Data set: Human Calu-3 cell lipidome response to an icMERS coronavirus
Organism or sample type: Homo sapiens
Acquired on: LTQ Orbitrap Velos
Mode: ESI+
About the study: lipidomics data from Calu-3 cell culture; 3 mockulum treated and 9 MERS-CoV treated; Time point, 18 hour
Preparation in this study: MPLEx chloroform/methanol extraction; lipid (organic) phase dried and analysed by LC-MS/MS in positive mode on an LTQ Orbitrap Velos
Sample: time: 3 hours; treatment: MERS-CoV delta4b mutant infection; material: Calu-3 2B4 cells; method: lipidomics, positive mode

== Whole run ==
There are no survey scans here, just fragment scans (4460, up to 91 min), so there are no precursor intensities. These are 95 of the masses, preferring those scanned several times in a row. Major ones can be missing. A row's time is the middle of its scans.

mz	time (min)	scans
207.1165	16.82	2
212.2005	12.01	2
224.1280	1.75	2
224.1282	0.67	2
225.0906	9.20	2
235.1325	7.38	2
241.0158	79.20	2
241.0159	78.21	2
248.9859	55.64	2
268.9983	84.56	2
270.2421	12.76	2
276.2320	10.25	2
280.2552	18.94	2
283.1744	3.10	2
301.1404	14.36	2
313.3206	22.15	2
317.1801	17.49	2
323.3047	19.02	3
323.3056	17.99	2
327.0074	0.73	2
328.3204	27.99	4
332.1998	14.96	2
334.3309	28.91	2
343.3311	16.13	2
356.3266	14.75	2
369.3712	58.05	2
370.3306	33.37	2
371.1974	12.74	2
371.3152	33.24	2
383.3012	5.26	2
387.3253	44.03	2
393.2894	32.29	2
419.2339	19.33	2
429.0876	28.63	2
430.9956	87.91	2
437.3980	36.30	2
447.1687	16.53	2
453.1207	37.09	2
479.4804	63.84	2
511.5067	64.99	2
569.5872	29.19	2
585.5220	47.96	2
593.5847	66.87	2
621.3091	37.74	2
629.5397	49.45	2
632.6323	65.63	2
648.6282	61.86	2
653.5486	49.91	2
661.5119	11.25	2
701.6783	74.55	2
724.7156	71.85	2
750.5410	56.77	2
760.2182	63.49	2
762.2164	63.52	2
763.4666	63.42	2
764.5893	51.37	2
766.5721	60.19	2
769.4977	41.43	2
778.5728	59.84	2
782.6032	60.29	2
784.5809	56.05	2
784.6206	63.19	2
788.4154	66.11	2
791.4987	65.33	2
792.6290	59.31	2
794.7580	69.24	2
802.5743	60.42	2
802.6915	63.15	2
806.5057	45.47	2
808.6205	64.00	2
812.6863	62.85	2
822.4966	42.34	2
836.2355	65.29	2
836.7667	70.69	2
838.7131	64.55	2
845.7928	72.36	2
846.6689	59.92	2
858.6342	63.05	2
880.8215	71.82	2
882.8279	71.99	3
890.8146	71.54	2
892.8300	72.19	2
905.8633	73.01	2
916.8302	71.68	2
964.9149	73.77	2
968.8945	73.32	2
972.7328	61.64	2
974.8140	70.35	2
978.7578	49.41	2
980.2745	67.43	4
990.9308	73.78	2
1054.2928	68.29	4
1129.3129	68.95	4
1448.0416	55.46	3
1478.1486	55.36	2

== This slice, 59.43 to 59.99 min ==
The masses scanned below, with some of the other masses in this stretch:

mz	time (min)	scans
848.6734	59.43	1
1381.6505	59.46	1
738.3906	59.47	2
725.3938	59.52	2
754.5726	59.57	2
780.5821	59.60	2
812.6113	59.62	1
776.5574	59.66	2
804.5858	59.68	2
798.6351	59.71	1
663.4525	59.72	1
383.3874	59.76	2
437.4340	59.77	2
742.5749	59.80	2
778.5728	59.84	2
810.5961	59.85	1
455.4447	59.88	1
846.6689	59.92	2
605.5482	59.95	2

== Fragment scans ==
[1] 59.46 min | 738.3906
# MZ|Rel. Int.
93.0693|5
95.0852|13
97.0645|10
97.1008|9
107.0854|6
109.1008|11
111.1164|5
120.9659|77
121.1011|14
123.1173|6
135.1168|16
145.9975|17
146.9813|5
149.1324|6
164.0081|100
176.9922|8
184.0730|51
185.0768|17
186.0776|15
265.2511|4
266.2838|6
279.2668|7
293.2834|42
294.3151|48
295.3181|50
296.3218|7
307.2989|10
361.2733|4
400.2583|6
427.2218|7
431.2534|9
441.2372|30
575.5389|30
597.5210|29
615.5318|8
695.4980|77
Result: By mass alone: 149.1324 C11H17+, 135.1168 C10H15+, 123.1173 C9H15+, 121.1011 C9H13+, 109.1008 C8H13+, 107.0854 C8H11+, 97.1008 C7H13+, 97.0645 C6H9O+, 95.0852 C7H11+, 93.0693 C7H9+. No formula scored well. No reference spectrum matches.

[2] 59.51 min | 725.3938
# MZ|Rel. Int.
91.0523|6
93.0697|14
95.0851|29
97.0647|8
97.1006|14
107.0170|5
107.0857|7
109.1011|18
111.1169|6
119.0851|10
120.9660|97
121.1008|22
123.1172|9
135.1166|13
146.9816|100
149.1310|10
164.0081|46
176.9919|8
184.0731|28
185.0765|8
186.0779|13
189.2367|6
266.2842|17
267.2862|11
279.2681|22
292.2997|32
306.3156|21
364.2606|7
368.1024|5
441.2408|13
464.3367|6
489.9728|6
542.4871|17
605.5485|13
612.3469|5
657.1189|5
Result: By mass alone: 135.1166 C10H15+, 123.1172 C9H15+, 121.1008 C9H13+, 119.0851 C9H11+, 111.1169 C8H15+, 109.1011 C8H13+, 107.0857 C8H11+, 97.1006 C7H13+, 97.0647 C6H9O+, 95.0851 C7H11+, 93.0697 C7H9+. No formula scored well. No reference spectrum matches.

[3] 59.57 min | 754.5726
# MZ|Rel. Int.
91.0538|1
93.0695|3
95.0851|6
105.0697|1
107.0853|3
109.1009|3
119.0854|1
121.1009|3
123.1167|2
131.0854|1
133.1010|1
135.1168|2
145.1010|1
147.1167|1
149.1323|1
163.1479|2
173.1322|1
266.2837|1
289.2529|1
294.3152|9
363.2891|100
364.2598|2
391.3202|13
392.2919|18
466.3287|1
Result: The ion is C43H81NO7P+. Confidence 1.00.
Annotated peaks:
- 95.0851 C7H11+
- 294.3152 C20H40N+
- 363.2891 C23H39O3+
- 391.3202 C25H43O3+
- 392.2919 C20H43NO4P+

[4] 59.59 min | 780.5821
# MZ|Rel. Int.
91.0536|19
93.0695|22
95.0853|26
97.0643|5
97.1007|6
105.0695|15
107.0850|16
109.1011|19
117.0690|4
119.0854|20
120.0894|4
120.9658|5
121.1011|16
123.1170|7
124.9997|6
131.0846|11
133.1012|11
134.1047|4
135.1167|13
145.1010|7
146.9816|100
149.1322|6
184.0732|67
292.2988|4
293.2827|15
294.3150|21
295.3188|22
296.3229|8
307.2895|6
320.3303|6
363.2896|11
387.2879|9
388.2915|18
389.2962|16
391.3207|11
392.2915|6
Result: By mass alone: 149.1322 C11H17+, 145.1010 C11H13+, 135.1167 C10H15+, 133.1012 C10H13+, 123.1170 C9H15+, 121.1011 C9H13+, 119.0854 C9H11+, 109.1011 C8H13+, 107.0850 C8H11+, 105.0695 C8H9+, 97.1007 C7H13+, 95.0853 C7H11+, 93.0695 C7H9+, 91.0536 C7H7+. Commonly read as 91.0536 (benzyl or tropylium), though other structures fit. No formula scored well. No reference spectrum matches.

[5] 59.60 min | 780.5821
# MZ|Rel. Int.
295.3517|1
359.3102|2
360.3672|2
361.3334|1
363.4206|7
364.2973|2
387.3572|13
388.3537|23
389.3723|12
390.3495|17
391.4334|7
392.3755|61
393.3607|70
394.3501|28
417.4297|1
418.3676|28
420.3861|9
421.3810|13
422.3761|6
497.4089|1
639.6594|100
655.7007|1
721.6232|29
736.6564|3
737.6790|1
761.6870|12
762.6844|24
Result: Tentative composition C45H81NO7P+. What was isolated is the M+2 isotope of that ion.

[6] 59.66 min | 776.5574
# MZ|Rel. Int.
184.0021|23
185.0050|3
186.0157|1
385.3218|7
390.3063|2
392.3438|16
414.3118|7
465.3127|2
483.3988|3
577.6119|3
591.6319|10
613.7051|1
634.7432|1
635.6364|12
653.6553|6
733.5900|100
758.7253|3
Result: Tentative composition C45H79NO7P+. This scan alone may not settle the call.

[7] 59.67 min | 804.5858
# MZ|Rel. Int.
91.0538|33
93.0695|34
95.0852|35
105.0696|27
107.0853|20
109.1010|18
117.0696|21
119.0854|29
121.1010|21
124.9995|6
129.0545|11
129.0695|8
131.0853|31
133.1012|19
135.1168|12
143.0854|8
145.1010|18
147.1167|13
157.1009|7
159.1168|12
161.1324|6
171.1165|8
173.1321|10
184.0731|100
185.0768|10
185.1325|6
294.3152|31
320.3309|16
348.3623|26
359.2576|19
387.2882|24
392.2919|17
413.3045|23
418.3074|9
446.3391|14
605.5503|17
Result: Tentative composition C47H83NO7P+. This scan alone may not settle the call. Confidence 0.89.
Annotated peaks:
- 91.0538 C7H7+
- 93.0695 C7H9+
- 95.0852 C7H11+
- 105.0696 C8H9+
- 107.0853 C8H11+
- 109.1010 C8H13+
- 117.0696 C9H9+
- 119.0854 C9H11+
- 121.1010 C9H13+
- 124.9995 C2H6O4P+
- 129.0545 C6H9O3+
- 129.0695 C10H9+
- 131.0853 C10H11+
- 133.1012 C10H13+
- 135.1168 C10H15+
- 143.0854 C11H11+
- 145.1010 C11H13+
- 147.1167 C11H15+
- 157.1009 C12H13+
- 159.1168 C12H15+
- 161.1324 C12H17+
- 171.1165 C13H15+
- 173.1321 C13H17+
- 184.0731 C5H15NO4P+
- 185.1325 C14H17+
- 294.3152 C20H40N+
- 320.3309 C22H42N+
- 348.3623 C24H46N+
- 359.2576 C23H35O3+
- 387.2882 C25H39O3+
- 392.2919 C20H43NO4P+
- 413.3045 C27H41O3+
- 418.3074 C22H45NO4P+
- 446.3391 C24H49NO4P+
- 605.5503 C39H73O4+ loss of C8H10NO3P

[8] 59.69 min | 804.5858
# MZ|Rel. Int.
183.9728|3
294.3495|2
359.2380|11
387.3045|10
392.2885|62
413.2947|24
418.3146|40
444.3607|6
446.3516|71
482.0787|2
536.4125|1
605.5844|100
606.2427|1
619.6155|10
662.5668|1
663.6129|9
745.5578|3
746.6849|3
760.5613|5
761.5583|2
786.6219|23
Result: Tentative composition C47H83NO7P+. This scan alone may not settle the call. Confidence 0.84.
Annotated peaks:
- 359.2380 C26H31O+
- 387.3045 C29H39+
- 444.3607 C25H51NO3P+
- 605.5844 C40H77O3+ loss of C7H6NO4P
- 619.6155 C45H79+ loss of C2H4NO7P
- 760.5613 C45H79NO6P+ loss of C2H4O

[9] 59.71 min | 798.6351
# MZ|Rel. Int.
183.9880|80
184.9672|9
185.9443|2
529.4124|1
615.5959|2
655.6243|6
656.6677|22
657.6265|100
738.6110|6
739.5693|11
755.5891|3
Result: Tentative composition C46H89NO7P+. This scan alone may not settle the call.

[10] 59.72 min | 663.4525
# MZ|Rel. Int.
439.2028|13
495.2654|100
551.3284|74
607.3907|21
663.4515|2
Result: Likely Tris(2,4-di-tert-butylphenyl)phosphate, CC(C)(C)c1ccc(OP(=O)(Oc2ccc(C(C)(C)C)cc2C(C)(C)C)Oc2ccc(C(C)(C)C)cc2C(C)(C)C)c(C(C)(C)C)c1 or a close isomer (C42H63O4P, [M+H]+). Confidence 0.75.
Structure candidates for C42H63O4P [M+H]+, most likely first:
- Tris(2,4-di-tert-butylphenyl)phosphate, CC(C)(C)c1ccc(OP(=O)(Oc2ccc(C(C)(C)C)cc2C(C)(C)C)Oc2ccc(C(C)(C)C)cc2C(C)(C)C)c(C(C)(C)C)c1 0.40
- tris(3,5-ditert-butylphenyl) phosphate, CC(C)(C)c1cc(OP(=O)(Oc2cc(C(C)(C)C)cc(C(C)(C)C)c2)Oc2cc(C(C)(C)C)cc(C(C)(C)C)c2)cc(C(C)(C)C)c1 0.04
- not listed 0.56
Annotated peaks:
- 439.2028 C26H32O4P+
- 495.2654 C30H40O4P+ loss of C12H24
- 551.3284 C34H48O4P+ loss of C8H16
- 607.3907 C38H56O4P+ loss of C4H8
- 663.4515 C42H64O4P+ (precursor)

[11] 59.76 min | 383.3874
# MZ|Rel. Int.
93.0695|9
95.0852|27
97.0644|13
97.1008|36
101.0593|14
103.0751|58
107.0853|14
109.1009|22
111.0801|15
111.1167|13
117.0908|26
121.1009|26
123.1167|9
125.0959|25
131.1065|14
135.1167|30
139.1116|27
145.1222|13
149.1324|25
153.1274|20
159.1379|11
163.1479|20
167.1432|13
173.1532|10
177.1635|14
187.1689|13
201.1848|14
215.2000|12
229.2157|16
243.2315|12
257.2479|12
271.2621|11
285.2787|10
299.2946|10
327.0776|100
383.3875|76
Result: C25H51O2+; most likely C25H50O2 as [M+H]+. No structure assigned. Confidence 0.87.
Structure candidates for C25H50O2 [M+H]+, most likely first:
- Methyl tetracosanoate, CCCCCCCCCCCCCCCCCCCCCCCC(=O)OC 0.38
- not listed 0.62
Annotated peaks:
- 93.0695 C7H9+
- 95.0852 C7H11+
- 97.0644 C6H9O+
- 97.1008 C7H13+
- 101.0593 C5H9O2+
- 103.0751 C5H11O2+
- 107.0853 C8H11+
- 109.1009 C8H13+
- 111.0801 C7H11O+
- 111.1167 C8H15+
- 117.0908 C6H13O2+
- 121.1009 C9H13+
- 123.1167 C9H15+
- 125.0959 C8H13O+
- 131.1065 C7H15O2+
- 135.1167 C10H15+
- 139.1116 C9H15O+
- 145.1222 C8H17O2+
- 149.1324 C11H17+
- 153.1274 C10H17O+
- 159.1379 C9H19O2+
- 163.1479 C12H19+
- 167.1432 C11H19O+
- 173.1532 C10H21O2+
- 177.1635 C13H21+
- 187.1689 C11H23O2+ loss of C14H28
- 201.1848 C12H25O2+ loss of C13H26
- 215.2000 C13H27O2+ loss of C12H24
- 229.2157 C14H29O2+ loss of C11H22
- 243.2315 C15H31O2+ loss of C10H20
- 257.2479 C16H33O2+ loss of C9H18
- 271.2621 C17H35O2+ loss of C8H16
- 285.2787 C18H37O2+ loss of C7H14
- 299.2946 C19H39O2+ loss of C6H12
- 383.3875 C25H51O2+ (precursor)

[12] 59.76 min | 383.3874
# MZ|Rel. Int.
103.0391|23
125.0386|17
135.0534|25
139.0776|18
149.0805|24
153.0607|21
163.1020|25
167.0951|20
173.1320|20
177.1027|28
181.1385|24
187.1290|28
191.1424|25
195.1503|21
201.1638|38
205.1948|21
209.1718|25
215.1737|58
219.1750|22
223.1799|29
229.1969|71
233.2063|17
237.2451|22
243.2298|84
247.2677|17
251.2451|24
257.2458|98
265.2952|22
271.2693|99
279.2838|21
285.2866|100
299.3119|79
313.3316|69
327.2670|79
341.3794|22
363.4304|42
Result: Tentative composition C25H51O2+. Much of the strong signal is not assigned to this ion.

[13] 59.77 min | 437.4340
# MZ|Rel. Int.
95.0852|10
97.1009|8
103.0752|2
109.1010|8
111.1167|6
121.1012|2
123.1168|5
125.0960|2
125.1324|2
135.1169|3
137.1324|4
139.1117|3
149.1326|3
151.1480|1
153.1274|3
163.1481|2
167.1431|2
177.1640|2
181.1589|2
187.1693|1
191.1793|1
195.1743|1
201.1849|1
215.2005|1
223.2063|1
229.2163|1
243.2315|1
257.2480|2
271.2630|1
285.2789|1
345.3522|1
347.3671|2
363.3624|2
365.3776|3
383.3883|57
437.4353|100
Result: The ion is best explained as C29H57O2+.
Annotated peaks:
- 95.0852 C7H11+
- 97.1009 C7H13+
- 103.0752 C5H11O2+
- 109.1010 C8H13+
- 111.1167 C8H15+
- 123.1168 C9H15+
- 125.1324 C9H17+
- 135.1169 C10H15+
- 137.1324 C10H17+
- 139.1117 C9H15O+
- 149.1326 C11H17+
- 153.1274 C10H17O+
- 363.3624 C25H47O+ loss of C4H10O
- 365.3776 C25H49O+ loss of C4H8O
- 383.3883 C25H51O2+ loss of C4H6
- 437.4353 C29H57O2+ (precursor)

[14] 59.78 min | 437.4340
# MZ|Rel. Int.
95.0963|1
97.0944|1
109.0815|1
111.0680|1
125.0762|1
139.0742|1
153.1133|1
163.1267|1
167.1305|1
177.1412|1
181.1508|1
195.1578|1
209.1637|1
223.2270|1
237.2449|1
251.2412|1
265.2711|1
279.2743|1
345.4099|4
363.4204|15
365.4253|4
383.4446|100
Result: Tentative composition C29H57O2+. This ion alone may not settle the call. Much of the strong signal is not assigned to this ion.

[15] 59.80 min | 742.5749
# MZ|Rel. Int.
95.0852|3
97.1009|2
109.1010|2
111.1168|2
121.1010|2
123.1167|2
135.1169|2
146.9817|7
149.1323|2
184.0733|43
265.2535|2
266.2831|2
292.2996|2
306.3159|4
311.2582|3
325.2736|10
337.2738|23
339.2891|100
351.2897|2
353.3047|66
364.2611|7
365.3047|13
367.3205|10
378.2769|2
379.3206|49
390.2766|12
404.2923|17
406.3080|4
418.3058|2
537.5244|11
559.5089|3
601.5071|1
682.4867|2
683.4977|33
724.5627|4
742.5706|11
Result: Tentative composition C42H81NO7P+.
Annotated peaks:
- 184.0733 C5H15NO4P+
- 325.2736 C20H37O3+
- 337.2738 C21H37O3+
- 339.2891 C21H39O3+
- 353.3047 C22H41O3+
- 364.2611 C18H39NO4P+
- 365.3047 C23H41O3+
- 367.3205 C23H43O3+
- 379.3206 C24H43O3+
- 390.2766 C20H41NO4P+
- 404.2923 C21H43NO4P+
- 537.5244 C35H69O3+
- 683.4977 C39H72O7P+ loss of C3H9N
- 742.5706 C42H81NO7P+ (precursor)

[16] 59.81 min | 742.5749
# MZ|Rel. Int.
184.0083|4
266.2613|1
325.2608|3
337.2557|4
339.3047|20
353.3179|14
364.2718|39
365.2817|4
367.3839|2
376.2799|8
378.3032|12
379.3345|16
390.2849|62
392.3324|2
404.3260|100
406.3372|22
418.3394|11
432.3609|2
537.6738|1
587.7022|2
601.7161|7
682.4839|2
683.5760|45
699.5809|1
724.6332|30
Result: Tentative composition C42H81NO7P+. This scan alone may not settle the call.

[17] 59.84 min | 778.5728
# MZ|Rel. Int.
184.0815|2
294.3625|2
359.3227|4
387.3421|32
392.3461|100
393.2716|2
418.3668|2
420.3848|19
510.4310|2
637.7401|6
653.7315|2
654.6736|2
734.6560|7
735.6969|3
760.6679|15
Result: The ion is C45H81NO7P+. This scan alone may not settle the call.

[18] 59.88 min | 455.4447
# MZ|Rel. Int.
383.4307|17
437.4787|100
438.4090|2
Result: Tentative composition C29H59O3+. This scan alone may not settle the call. Much of the strong signal is not assigned to this ion.

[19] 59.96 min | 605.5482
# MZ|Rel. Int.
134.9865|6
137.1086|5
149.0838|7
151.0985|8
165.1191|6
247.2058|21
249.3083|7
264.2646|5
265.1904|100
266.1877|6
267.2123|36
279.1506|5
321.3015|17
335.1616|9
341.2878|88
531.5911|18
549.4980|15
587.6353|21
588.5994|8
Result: Tentative composition C39H73O4+. This scan alone may not settle the call.

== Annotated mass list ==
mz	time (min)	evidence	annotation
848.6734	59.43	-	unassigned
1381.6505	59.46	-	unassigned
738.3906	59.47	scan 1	unassigned
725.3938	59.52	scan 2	unassigned
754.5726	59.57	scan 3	C43H81NO7P+
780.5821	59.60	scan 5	perhaps an isotope peak of C45H81NO7P+
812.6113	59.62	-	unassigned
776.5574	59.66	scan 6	tentatively C45H79NO7P+
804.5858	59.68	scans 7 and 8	tentatively C47H83NO7P+
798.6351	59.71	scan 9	tentatively C46H89NO7P+
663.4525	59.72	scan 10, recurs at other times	likely Tris(2,4-di-tert-butylphenyl)phosphate or an isomer, C42H63O4P [M+H]+, usually a lab contaminant (perhaps background, or a peak's tail)
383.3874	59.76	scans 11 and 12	probably C25H50O2 [M+H]+
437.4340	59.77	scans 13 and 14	C29H57O2+
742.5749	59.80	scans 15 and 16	tentatively C42H81NO7P+
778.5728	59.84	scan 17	probably C45H81NO7P+
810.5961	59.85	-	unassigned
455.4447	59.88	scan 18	tentatively C29H59O3+ (the spectrum may be mixed)
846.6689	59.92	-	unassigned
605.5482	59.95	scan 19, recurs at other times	tentatively C39H73O4+ (perhaps background, or a peak's tail)